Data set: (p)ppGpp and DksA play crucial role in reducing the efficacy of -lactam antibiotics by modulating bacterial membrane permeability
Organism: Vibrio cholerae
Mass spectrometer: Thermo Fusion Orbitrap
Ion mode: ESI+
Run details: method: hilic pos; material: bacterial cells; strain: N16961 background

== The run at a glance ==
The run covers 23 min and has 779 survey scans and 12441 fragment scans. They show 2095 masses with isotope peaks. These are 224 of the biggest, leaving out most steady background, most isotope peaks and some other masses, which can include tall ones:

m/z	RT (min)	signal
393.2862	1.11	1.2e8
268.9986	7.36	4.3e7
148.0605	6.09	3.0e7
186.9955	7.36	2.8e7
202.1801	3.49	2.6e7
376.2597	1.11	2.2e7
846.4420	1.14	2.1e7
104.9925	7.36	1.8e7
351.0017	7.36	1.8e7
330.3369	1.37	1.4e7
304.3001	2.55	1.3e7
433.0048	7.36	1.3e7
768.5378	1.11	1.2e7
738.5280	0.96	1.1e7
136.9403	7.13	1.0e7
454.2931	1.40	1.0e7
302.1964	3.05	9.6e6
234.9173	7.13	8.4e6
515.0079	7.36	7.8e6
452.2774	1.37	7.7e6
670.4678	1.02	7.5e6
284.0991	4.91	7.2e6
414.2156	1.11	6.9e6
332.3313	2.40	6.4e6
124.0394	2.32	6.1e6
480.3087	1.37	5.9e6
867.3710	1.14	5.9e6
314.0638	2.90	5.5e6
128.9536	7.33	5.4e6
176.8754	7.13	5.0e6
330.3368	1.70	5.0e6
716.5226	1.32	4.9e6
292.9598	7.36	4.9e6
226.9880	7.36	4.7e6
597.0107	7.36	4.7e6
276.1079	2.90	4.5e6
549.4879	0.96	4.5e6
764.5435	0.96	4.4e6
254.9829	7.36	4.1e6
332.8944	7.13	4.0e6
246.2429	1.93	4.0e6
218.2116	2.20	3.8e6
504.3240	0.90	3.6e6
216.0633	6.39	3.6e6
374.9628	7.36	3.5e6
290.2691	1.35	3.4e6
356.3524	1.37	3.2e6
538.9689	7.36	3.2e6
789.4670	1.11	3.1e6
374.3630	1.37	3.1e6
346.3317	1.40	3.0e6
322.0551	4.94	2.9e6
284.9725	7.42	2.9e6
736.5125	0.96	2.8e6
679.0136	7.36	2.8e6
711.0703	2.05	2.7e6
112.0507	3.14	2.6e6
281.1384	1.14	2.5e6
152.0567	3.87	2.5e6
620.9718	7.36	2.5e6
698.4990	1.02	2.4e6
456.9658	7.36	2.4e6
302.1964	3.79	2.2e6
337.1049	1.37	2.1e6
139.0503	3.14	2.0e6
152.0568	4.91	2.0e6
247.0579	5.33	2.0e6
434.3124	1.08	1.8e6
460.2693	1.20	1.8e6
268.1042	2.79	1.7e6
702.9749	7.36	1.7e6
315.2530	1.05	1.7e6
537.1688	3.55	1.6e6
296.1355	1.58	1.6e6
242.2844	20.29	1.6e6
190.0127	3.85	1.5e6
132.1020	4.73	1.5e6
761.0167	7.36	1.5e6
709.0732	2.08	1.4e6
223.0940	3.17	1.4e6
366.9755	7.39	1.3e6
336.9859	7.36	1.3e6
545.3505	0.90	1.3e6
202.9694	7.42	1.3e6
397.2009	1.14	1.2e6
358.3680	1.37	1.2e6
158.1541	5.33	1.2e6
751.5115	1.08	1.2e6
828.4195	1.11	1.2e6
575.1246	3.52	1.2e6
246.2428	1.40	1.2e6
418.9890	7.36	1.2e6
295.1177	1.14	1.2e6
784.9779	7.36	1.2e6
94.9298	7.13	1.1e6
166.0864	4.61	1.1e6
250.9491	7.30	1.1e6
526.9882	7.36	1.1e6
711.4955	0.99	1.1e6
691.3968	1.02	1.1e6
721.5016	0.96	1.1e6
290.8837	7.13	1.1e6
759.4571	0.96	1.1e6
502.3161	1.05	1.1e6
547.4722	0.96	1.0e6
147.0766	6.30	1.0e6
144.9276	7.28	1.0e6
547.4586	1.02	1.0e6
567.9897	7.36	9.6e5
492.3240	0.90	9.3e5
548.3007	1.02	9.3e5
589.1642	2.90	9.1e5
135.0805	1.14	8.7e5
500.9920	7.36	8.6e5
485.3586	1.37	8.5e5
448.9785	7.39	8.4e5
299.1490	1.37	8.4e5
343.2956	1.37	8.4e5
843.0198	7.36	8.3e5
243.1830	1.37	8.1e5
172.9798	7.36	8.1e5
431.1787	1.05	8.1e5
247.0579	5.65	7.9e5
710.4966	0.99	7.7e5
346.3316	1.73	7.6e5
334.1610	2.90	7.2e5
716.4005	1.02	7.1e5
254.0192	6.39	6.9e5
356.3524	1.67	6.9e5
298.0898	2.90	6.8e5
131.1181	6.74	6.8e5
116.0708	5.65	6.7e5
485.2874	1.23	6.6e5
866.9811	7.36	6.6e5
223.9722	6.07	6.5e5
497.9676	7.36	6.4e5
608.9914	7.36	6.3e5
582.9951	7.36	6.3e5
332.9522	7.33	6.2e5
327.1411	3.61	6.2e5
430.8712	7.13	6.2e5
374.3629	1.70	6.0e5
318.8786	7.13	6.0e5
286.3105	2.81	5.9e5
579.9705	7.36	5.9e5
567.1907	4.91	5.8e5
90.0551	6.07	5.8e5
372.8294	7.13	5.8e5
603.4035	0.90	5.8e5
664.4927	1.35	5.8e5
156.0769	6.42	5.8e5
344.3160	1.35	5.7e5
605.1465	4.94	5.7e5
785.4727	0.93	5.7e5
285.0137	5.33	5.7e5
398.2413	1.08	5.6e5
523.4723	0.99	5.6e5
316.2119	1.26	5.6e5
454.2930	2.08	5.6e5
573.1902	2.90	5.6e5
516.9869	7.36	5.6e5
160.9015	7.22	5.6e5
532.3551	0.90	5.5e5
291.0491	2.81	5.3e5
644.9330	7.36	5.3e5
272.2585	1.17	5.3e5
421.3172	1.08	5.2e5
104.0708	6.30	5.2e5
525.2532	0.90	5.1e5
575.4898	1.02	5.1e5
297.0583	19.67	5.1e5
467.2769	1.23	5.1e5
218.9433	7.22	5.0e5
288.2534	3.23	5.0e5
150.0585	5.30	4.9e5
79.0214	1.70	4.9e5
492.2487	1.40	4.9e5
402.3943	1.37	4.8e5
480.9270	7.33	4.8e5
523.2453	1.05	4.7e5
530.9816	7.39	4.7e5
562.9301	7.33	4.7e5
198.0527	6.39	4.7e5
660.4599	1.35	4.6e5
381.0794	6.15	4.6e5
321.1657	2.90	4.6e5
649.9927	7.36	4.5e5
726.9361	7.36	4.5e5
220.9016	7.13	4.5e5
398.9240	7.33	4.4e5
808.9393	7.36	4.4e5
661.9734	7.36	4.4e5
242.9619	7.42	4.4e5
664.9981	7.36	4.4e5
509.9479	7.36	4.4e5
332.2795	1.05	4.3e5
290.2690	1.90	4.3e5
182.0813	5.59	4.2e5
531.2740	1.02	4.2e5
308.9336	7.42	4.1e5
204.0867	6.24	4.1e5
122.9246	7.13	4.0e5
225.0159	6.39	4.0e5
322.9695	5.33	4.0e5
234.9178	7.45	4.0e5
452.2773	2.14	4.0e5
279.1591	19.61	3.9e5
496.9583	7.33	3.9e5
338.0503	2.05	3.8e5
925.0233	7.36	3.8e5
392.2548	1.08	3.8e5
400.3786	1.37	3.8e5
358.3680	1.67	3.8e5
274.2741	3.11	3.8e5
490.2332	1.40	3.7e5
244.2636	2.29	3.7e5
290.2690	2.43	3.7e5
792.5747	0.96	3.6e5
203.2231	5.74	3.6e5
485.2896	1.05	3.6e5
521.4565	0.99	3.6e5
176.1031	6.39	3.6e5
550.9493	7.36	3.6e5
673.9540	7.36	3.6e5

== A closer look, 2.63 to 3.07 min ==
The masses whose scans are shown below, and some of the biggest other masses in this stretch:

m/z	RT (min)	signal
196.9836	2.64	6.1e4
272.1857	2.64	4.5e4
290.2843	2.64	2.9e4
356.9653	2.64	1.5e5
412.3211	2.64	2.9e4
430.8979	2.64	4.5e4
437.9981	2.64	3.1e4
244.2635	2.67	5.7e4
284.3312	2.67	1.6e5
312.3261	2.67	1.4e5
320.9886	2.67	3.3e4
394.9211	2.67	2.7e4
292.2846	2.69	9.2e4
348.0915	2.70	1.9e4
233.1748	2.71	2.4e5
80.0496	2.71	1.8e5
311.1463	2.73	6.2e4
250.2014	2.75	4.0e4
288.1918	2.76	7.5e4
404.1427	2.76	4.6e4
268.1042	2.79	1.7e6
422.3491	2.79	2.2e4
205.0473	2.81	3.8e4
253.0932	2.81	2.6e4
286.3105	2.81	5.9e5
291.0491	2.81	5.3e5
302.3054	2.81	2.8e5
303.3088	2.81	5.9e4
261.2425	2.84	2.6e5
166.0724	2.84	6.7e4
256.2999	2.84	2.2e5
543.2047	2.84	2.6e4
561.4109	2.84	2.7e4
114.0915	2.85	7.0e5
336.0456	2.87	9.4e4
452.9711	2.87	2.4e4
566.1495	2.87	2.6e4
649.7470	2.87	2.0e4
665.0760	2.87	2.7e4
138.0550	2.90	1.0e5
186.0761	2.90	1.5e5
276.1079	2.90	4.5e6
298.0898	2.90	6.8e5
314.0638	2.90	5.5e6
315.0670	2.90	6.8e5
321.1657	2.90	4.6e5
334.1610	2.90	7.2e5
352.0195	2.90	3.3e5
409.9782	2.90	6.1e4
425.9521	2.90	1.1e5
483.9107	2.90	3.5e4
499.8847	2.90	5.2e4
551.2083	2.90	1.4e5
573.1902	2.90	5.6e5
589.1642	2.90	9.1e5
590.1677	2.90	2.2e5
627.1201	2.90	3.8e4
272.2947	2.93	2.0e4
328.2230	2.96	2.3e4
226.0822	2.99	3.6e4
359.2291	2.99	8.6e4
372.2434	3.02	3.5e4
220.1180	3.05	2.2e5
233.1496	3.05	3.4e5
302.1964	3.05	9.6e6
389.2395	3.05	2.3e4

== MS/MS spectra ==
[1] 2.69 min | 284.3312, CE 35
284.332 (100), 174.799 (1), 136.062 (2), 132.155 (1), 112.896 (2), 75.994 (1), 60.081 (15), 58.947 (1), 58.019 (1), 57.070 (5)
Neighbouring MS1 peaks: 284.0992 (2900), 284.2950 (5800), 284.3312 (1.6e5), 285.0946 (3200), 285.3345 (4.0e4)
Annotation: The ion is C19H42N+.
Annotated peaks: 57.070 C4H9+ | 60.081 C3H10N+ | 284.332 C19H42N+ (precursor)

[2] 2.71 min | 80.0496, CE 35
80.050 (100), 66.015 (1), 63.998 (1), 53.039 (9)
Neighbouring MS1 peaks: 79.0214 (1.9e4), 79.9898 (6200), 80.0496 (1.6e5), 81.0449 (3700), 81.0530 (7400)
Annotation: The ion is C5H6N+. Possibly formed in the source.
Annotated peaks: 53.039 C4H5+ (HCN lost) | 80.050 C5H6N+ (precursor)

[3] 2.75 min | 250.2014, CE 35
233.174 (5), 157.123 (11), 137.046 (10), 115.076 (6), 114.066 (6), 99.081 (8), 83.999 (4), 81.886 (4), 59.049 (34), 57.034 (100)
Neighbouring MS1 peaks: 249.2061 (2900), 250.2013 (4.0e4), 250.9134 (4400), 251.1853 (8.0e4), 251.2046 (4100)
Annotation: Best ion formula, uncertain: C12H28NO4+.
Annotated peaks: 57.034 C3H5O+ | 59.049 C3H7O+ | 99.081 C6H11O+ | 115.076 C6H11O2+ | 157.123 C9H17O2+

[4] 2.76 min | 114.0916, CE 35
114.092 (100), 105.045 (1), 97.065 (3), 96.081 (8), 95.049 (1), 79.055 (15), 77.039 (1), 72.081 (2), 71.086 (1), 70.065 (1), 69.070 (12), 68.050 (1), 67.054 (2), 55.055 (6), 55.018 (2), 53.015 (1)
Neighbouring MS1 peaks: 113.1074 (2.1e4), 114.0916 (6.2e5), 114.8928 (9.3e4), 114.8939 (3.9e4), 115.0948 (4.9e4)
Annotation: The ion is C6H12NO+.
Annotated peaks: 55.018 C3H3O+ (C3H9N lost) | 55.055 C4H7+ (C2H5NO lost) | 67.054 C5H7+ (CH5NO lost) | 68.050 C4H6N+ (C2H6O lost) | 69.070 C5H9+ (CH3NO lost) | 70.065 C4H8N+ (C2H4O lost) | 71.086 C5H11+ (HNCO lost) | 72.081 C4H10N+ (C2H2O lost) | 79.055 C6H7+ (H2O + NH3 lost) | 96.081 C6H10N+ (H2O lost) | 97.065 C6H9O+ (NH3 lost) | 114.092 C6H12NO+ (precursor)

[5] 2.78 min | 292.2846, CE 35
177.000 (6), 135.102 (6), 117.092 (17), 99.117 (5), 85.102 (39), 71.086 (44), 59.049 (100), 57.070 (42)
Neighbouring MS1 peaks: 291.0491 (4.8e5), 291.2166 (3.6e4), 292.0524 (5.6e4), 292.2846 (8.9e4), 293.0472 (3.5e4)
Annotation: Likely formula C16H34O3 ([M+NH4]+, ion C16H38NO3+).
Annotated peaks: 57.070 C4H9+ | 59.049 C3H7O+ | 71.086 C5H11+ | 85.102 C6H13+ | 99.117 C7H15+ | 117.092 C6H13O2+ | 135.102 C6H15O3+

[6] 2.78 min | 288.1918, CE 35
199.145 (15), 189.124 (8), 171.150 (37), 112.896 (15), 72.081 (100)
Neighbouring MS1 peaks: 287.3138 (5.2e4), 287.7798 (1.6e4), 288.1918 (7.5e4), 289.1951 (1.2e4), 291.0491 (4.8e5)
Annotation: Likely formula C13H25N3O4 ([M+H]+, ion C13H26N3O4+).
Chance of each structure for C13H25N3O4 [M+H]+: Val-Val-Ala, CC(NC(=O)C(NC(=O)C(N)C(C)C)C(C)C)C(=O)O: 27% | Val-Ala-Val, CC(NC(=O)C(N)C(C)C)C(=O)NC(C(=O)O)C(C)C: 7% | none of these: 66%
Annotated peaks: 72.081 C4H10N+ | 171.150 C9H19N2O+ | 189.124 C8H17N2O3+ (C5H9NO lost) | 199.145 C10H19N2O2+ (C3H7NO2 lost)

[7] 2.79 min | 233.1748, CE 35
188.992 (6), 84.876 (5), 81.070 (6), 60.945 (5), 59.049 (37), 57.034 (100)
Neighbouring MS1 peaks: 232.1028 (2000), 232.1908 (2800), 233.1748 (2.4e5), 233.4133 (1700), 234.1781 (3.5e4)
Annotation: The ion is C12H25O4+.
Chance of each structure: C=CCOCC(C)OCC(C)OCC(C)O as [M+H]+: 5% | Tetrapropylene glycol, CC(O)COC(C)COC(C)COC(C)CO as [M+H-H2O]+: 5% | none of these: 90%
Annotated peaks: 57.034 C3H5O+ | 59.049 C3H7O+ | 81.070 C6H9+

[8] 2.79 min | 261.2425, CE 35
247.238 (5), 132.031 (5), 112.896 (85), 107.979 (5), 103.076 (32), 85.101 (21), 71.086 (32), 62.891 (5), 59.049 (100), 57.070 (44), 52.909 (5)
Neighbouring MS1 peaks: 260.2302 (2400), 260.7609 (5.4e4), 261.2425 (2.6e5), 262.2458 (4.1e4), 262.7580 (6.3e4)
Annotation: Likely formula C15H32O3 ([M+H]+, ion C15H33O3+).
Chance of each structure for C15H32O3 [M+H]+: 1-[2-(2-methoxyethoxy)ethoxy]decane, CCCCCCCCCCOCCOCCOC: 45% | none of these: 55%
Annotated peaks: 57.070 C4H9+ | 59.049 C3H7O+ | 71.086 C5H11+ | 85.101 C6H13+ | 103.076 C5H11O2+

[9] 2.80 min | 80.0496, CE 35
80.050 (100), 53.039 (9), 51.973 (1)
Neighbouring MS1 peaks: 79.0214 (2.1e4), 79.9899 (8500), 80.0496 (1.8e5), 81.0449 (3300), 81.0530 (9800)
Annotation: The ion is C5H6N+.
Annotated peaks: 53.039 C4H5+ (HCN lost) | 80.050 C5H6N+ (precursor)

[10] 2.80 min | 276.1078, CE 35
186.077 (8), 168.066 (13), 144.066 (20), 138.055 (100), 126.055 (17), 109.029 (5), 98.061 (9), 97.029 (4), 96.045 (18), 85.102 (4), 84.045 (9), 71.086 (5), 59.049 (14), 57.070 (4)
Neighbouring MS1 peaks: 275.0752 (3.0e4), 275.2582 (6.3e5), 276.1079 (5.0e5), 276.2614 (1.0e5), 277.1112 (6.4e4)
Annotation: The ion is C11H18NO7+.
Annotated peaks: 57.070 C4H9+ | 59.049 C3H7O+ | 71.086 C5H11+ | 84.045 C4H6NO+ | 85.102 C6H13+ | 96.045 C5H6NO+ | 97.029 C5H5O2+ | 98.061 C5H8NO+ | 109.029 C6H5O2+ | 126.055 C6H8NO2+ | 138.055 C7H8NO2+ | 144.066 C6H10NO3+ | 168.066 C8H10NO3+ | 186.077 C8H12NO4+ (C3H6O3 lost)

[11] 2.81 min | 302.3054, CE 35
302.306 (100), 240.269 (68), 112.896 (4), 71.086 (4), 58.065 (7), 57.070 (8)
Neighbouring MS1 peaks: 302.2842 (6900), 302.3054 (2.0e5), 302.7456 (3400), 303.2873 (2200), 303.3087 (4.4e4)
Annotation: Likely formula C18H39NO2 ([M+H]+, ion C18H40NO2+).
Chance of each structure for C18H39NO2 [M+H]+: 2-[2-(tetradecylamino)ethoxy]ethanol, CCCCCCCCCCCCCCNCCOCCO: 43% | none of these: 57%
Annotated peaks: 57.070 C4H9+ | 58.065 C3H8N+ | 71.086 C5H11+ | 240.269 C16H34N+ (C2H6O2 lost) | 302.306 C18H40NO2+ (precursor)

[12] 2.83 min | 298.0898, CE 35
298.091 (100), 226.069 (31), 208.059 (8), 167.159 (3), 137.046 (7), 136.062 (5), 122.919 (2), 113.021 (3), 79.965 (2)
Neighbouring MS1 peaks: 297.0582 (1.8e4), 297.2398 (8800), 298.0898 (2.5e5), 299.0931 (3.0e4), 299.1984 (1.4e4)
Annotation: Comes out with scan 10, and together they fit one molecule, C11H17NO7, as [M+H]+ there and [M+Na]+ here. The ion is then C11H17NNaO7+.
Chance of each structure for C11H17NO7 [M+Na]+: CC(O)=NC1C2OCC(O2)C(O)C1OC(C)C(=O)O: 48% | CC(=O)NC1C2COC(O2)C(O)C1OC(C)C(=O)O: 8% | none of these: 44%
Annotated peaks: 113.021 C3H6NaO3+ | 136.062 C4H10NO4+ | 208.059 C8H11NNaO4+ (C3H6O3 lost) | 226.069 C8H13NNaO5+ (C3H4O2 lost) | 298.091 C11H17NNaO7+ (precursor)

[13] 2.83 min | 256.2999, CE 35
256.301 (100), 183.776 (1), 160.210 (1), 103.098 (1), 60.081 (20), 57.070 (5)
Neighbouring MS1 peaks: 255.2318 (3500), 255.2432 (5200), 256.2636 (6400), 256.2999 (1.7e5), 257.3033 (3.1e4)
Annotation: The ion is C17H38N+.
Annotated peaks: 57.070 C4H9+ | 60.081 C3H10N+ | 256.301 C17H38N+ (precursor)

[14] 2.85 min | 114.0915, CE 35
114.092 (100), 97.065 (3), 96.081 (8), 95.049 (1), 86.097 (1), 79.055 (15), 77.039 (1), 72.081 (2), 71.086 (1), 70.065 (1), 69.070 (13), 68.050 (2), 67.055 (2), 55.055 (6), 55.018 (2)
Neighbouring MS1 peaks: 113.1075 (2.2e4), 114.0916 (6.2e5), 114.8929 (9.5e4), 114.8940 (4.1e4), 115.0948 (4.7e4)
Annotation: The ion is C6H12NO+.
Annotated peaks: 55.018 C3H3O+ (C3H9N lost) | 55.055 C4H7+ (C2H5NO lost) | 67.055 C5H7+ (CH5NO lost) | 68.050 C4H6N+ (C2H6O lost) | 69.070 C5H9+ (CH3NO lost) | 70.065 C4H8N+ (C2H4O lost) | 71.086 C5H11+ (HNCO lost) | 72.081 C4H10N+ (C2H2O lost) | 79.055 C6H7+ (H2O + NH3 lost) | 86.097 C5H12N+ (CO lost) | 96.081 C6H10N+ (H2O lost) | 97.065 C6H9O+ (NH3 lost) | 114.092 C6H12NO+ (precursor)

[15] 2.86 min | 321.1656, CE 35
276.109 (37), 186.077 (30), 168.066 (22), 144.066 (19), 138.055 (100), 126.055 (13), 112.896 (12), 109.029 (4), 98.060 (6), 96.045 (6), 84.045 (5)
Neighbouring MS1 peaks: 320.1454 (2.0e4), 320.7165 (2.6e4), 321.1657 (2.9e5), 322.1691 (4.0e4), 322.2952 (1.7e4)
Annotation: The ion is C13H25N2O7+.
Annotated peaks: 84.045 C4H6NO+ | 96.045 C5H6NO+ | 98.060 C5H8NO+ | 109.029 C6H5O2+ | 126.055 C6H8NO2+ | 138.055 C7H8NO2+ | 144.066 C6H10NO3+ | 168.066 C8H10NO3+ | 186.077 C8H12NO4+ | 276.109 C11H18NO7+ (C2H7N lost)

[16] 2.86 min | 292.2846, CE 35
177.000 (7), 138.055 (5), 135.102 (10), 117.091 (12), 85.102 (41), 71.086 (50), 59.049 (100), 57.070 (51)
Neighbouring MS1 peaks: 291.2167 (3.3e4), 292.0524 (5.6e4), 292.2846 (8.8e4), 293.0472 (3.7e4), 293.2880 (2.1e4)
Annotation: Likely formula C16H34O3 ([M+NH4]+, ion C16H38NO3+).
Annotated peaks: 57.070 C4H9+ | 59.049 C3H7O+ | 71.086 C5H11+ | 85.102 C6H13+ | 117.091 C6H13O2+ | 135.102 C6H15O3+

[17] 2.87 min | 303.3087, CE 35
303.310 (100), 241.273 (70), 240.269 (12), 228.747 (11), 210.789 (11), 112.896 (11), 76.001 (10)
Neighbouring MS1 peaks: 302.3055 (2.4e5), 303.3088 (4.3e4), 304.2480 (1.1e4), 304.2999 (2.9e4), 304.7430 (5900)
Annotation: The ion is C18H40NO2+. What was isolated is the M+1 isotope of that ion.

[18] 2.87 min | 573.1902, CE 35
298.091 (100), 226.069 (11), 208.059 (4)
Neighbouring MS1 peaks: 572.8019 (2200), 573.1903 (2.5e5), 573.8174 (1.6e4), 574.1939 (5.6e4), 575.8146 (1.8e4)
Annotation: Elutes with scan 12, and together they fit one molecule, C11H17NO7, as [M+Na]+ there and [2M+Na]+ here. So this ion is probably C22H34N2NaO14+.
Annotated peaks: 208.059 C8H11NNaO4+ | 226.069 C8H13NNaO5+ | 298.091 C11H17NNaO7+

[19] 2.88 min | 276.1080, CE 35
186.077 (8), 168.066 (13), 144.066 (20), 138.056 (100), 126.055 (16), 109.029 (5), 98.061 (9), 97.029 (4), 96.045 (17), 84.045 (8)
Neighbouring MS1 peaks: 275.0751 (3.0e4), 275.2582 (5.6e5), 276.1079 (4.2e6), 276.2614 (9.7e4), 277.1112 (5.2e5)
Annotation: Appears at about the same time as scan 12, and together they fit one molecule, C11H17NO7, as [M+Na]+ there and [M+H]+ here. So this ion is probably C11H18NO7+.
Annotated peaks: 84.045 C4H6NO+ | 96.045 C5H6NO+ | 97.029 C5H5O2+ | 98.061 C5H8NO+ | 109.029 C6H5O2+ | 126.055 C6H8NO2+ | 138.056 C7H8NO2+ | 144.066 C6H10NO3+ | 168.066 C8H10NO3+ | 186.077 C8H12NO4+ (C3H6O3 lost)

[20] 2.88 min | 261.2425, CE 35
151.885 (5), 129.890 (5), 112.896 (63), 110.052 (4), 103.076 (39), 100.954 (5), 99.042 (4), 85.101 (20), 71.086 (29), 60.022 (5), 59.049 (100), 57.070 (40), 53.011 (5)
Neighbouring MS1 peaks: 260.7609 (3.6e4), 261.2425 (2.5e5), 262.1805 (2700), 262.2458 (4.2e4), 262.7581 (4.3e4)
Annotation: Likely formula C15H32O3 ([M+H]+, ion C15H33O3+).
Chance of each structure for C15H32O3 [M+H]+: 1-[2-(2-methoxyethoxy)ethoxy]decane, CCCCCCCCCCOCCOCCOC: 45% | none of these: 55%
Annotated peaks: 57.070 C4H9+ | 59.049 C3H7O+ | 71.086 C5H11+ | 85.101 C6H13+ | 103.076 C5H11O2+

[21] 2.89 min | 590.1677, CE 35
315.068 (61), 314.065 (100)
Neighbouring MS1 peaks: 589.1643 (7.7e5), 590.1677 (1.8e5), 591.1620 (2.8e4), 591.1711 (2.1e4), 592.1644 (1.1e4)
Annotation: Tentative formulas, best first: C19H32N3O18+, score 0.12. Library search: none.

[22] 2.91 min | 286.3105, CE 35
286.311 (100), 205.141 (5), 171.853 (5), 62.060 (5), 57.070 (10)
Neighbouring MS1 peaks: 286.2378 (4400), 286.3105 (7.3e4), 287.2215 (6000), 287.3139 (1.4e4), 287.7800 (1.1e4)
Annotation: The ion is C18H40NO+.
Chance of each structure for C18H39NO [M+H]+: 2-hexadecoxyethanamine, CCCCCCCCCCCCCCCCOCCN: 47% | none of these: 53%
Annotated peaks: 57.070 C4H9+ | 62.060 C2H8NO+ | 286.311 C18H40NO+ (precursor)

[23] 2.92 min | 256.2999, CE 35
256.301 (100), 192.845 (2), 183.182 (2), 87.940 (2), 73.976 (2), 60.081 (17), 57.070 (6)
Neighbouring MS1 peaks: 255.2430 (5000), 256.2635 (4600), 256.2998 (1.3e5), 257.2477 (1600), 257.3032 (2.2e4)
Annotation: The ion is C17H38N+.
Annotated peaks: 57.070 C4H9+ | 60.081 C3H10N+ | 256.301 C17H38N+ (precursor)

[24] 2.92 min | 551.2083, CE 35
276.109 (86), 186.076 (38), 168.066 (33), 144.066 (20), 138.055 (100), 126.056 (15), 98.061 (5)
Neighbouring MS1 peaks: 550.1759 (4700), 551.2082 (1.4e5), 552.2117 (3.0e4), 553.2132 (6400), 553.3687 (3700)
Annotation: Elutes with scan 12, and together they fit one molecule, C11H17NO7, as [M+Na]+ there and [2M+H]+ here. So this ion is probably C22H35N2O14+.
Annotated peaks: 98.061 C5H8NO+ | 126.056 C6H8NO2+ | 138.055 C7H8NO2+ | 144.066 C6H10NO3+ | 168.066 C8H10NO3+ | 186.076 C8H12NO4+ | 276.109 C11H18NO7+

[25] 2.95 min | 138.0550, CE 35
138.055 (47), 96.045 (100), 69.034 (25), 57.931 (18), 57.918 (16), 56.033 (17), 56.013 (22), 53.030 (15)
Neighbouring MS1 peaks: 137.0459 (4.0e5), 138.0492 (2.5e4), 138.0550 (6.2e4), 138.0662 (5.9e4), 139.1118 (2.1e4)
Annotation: Elutes with scan 10, whose fragments include this mass, so it may be a piece broken off in the ion source. Without that clue: The ion is C7H8NO2+. Possibly formed in the source.
Annotated peaks: 56.013 C2H2NO+ (C5H6O lost) | 69.034 C4H5O+ (C3H3NO lost) | 96.045 C5H6NO+ (C2H2O lost) | 138.055 C7H8NO2+ (precursor)

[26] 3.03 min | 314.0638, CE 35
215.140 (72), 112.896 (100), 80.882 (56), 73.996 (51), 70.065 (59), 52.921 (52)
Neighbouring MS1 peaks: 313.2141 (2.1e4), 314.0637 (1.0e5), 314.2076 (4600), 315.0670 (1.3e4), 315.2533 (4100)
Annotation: Appears at about the same time as scan 12, and together they fit one molecule, C11H17NO7, as [M+Na]+ there and [M+K]+ here. So this ion is probably C11H17KNO7+.

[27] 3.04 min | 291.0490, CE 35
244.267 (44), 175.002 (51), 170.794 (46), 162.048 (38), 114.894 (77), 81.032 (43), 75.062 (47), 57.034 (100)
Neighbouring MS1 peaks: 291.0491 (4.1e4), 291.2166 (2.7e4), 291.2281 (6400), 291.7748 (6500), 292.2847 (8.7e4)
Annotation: [M+K]+ of C10H12N4O4; best candidate, uncertain: Deoxyinosine, O=c1[nH]cnc2c1ncn2C1CC(O)C(CO)O1. Some main peaks are unassigned, so the spectrum may be mixed.

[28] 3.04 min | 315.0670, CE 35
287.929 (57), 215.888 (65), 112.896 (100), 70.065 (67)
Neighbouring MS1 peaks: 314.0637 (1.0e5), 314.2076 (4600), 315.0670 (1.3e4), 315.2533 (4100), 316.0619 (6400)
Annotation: Likely inorganic or metal-containing ion.

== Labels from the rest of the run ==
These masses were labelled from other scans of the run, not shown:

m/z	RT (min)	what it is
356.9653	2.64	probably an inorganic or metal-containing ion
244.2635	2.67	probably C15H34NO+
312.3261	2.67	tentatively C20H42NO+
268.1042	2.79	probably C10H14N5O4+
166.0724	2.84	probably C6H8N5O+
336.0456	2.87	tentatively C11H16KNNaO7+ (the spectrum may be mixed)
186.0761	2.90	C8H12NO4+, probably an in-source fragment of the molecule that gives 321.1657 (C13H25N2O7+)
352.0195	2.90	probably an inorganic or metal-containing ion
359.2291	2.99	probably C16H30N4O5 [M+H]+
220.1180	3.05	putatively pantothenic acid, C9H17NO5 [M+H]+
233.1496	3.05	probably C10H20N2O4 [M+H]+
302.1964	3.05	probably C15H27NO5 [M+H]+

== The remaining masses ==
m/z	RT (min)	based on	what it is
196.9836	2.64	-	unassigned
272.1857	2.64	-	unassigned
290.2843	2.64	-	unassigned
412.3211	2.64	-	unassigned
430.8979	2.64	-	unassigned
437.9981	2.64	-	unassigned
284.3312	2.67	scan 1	C19H42N+
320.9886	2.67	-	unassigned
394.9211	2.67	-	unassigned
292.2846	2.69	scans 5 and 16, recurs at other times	probably C16H34O3 [M+NH4]+ (perhaps background, or a peak's tail)
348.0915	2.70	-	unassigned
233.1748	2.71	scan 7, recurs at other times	C12H25O4+ (perhaps background, or a peak's tail)
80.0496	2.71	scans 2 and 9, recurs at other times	C5H6N+ (perhaps background, or a peak's tail)
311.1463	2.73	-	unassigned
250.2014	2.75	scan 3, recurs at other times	tentatively C12H28NO4+ (perhaps background, or a peak's tail)
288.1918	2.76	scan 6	probably C13H25N3O4 [M+H]+
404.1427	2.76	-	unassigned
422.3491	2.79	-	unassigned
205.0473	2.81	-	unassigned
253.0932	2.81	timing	probably [M+H]+ of the molecule that gives 291.0491 (tentatively Deoxyinosine)
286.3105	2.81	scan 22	C18H40NO+
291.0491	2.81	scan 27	tentatively Deoxyinosine, C10H12N4O4 [M+K]+ (the spectrum may be mixed)
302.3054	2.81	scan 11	probably C18H39NO2 [M+H]+
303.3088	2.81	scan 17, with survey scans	probably an isotope peak of 302.3054
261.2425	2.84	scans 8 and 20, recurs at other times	probably C15H32O3 [M+H]+ (perhaps background, or a peak's tail)
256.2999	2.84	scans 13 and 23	C17H38N+
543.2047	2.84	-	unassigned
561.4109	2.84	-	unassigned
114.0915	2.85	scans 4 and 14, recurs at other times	C6H12NO+ (perhaps background, or a peak's tail)
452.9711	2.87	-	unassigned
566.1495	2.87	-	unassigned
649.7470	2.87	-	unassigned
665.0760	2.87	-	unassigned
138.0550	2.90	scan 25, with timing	C7H8NO2+, probably an in-source fragment of the molecule that gives 321.1657 (C13H25N2O7+)
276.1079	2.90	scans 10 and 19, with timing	probably [M+H]+ of the molecule that gives 298.0898 (C11H17NO7)
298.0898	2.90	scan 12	probably C11H17NO7 [M+Na]+
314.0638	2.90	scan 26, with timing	probably [M+K]+ of the molecule that gives 298.0898 (C11H17NO7)
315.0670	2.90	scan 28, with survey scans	probably an isotope peak of 314.0638
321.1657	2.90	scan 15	C13H25N2O7+
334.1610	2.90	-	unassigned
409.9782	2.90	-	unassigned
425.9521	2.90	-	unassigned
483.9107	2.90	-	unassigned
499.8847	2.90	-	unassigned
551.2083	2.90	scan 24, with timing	probably [2M+H]+ of the molecule that gives 298.0898 (C11H17NO7)
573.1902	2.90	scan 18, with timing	probably [2M+Na]+ of the molecule that gives 298.0898 (C11H17NO7)
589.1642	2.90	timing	probably [2M+K]+ of the molecule that gives 298.0898 (C11H17NO7)
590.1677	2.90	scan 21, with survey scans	probably an isotope peak of 589.1642
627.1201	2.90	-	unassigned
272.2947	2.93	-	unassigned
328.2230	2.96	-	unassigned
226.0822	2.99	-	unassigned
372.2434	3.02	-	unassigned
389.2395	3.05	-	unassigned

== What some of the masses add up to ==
- At 2.81 min, 2 masses probably come from one molecule, tentatively Deoxyinosine (C10H12N4O4): 291.0491 [M+K]+ and 253.0932 [M+H]+.
- At 2.90 min, 6 masses probably come from one molecule, C11H17NO7: 298.0898 [M+Na]+, 276.1079 [M+H]+, 314.0638 [M+K]+, 551.2083 [2M+H]+, 573.1902 [2M+Na]+ and 589.1642 [2M+K]+.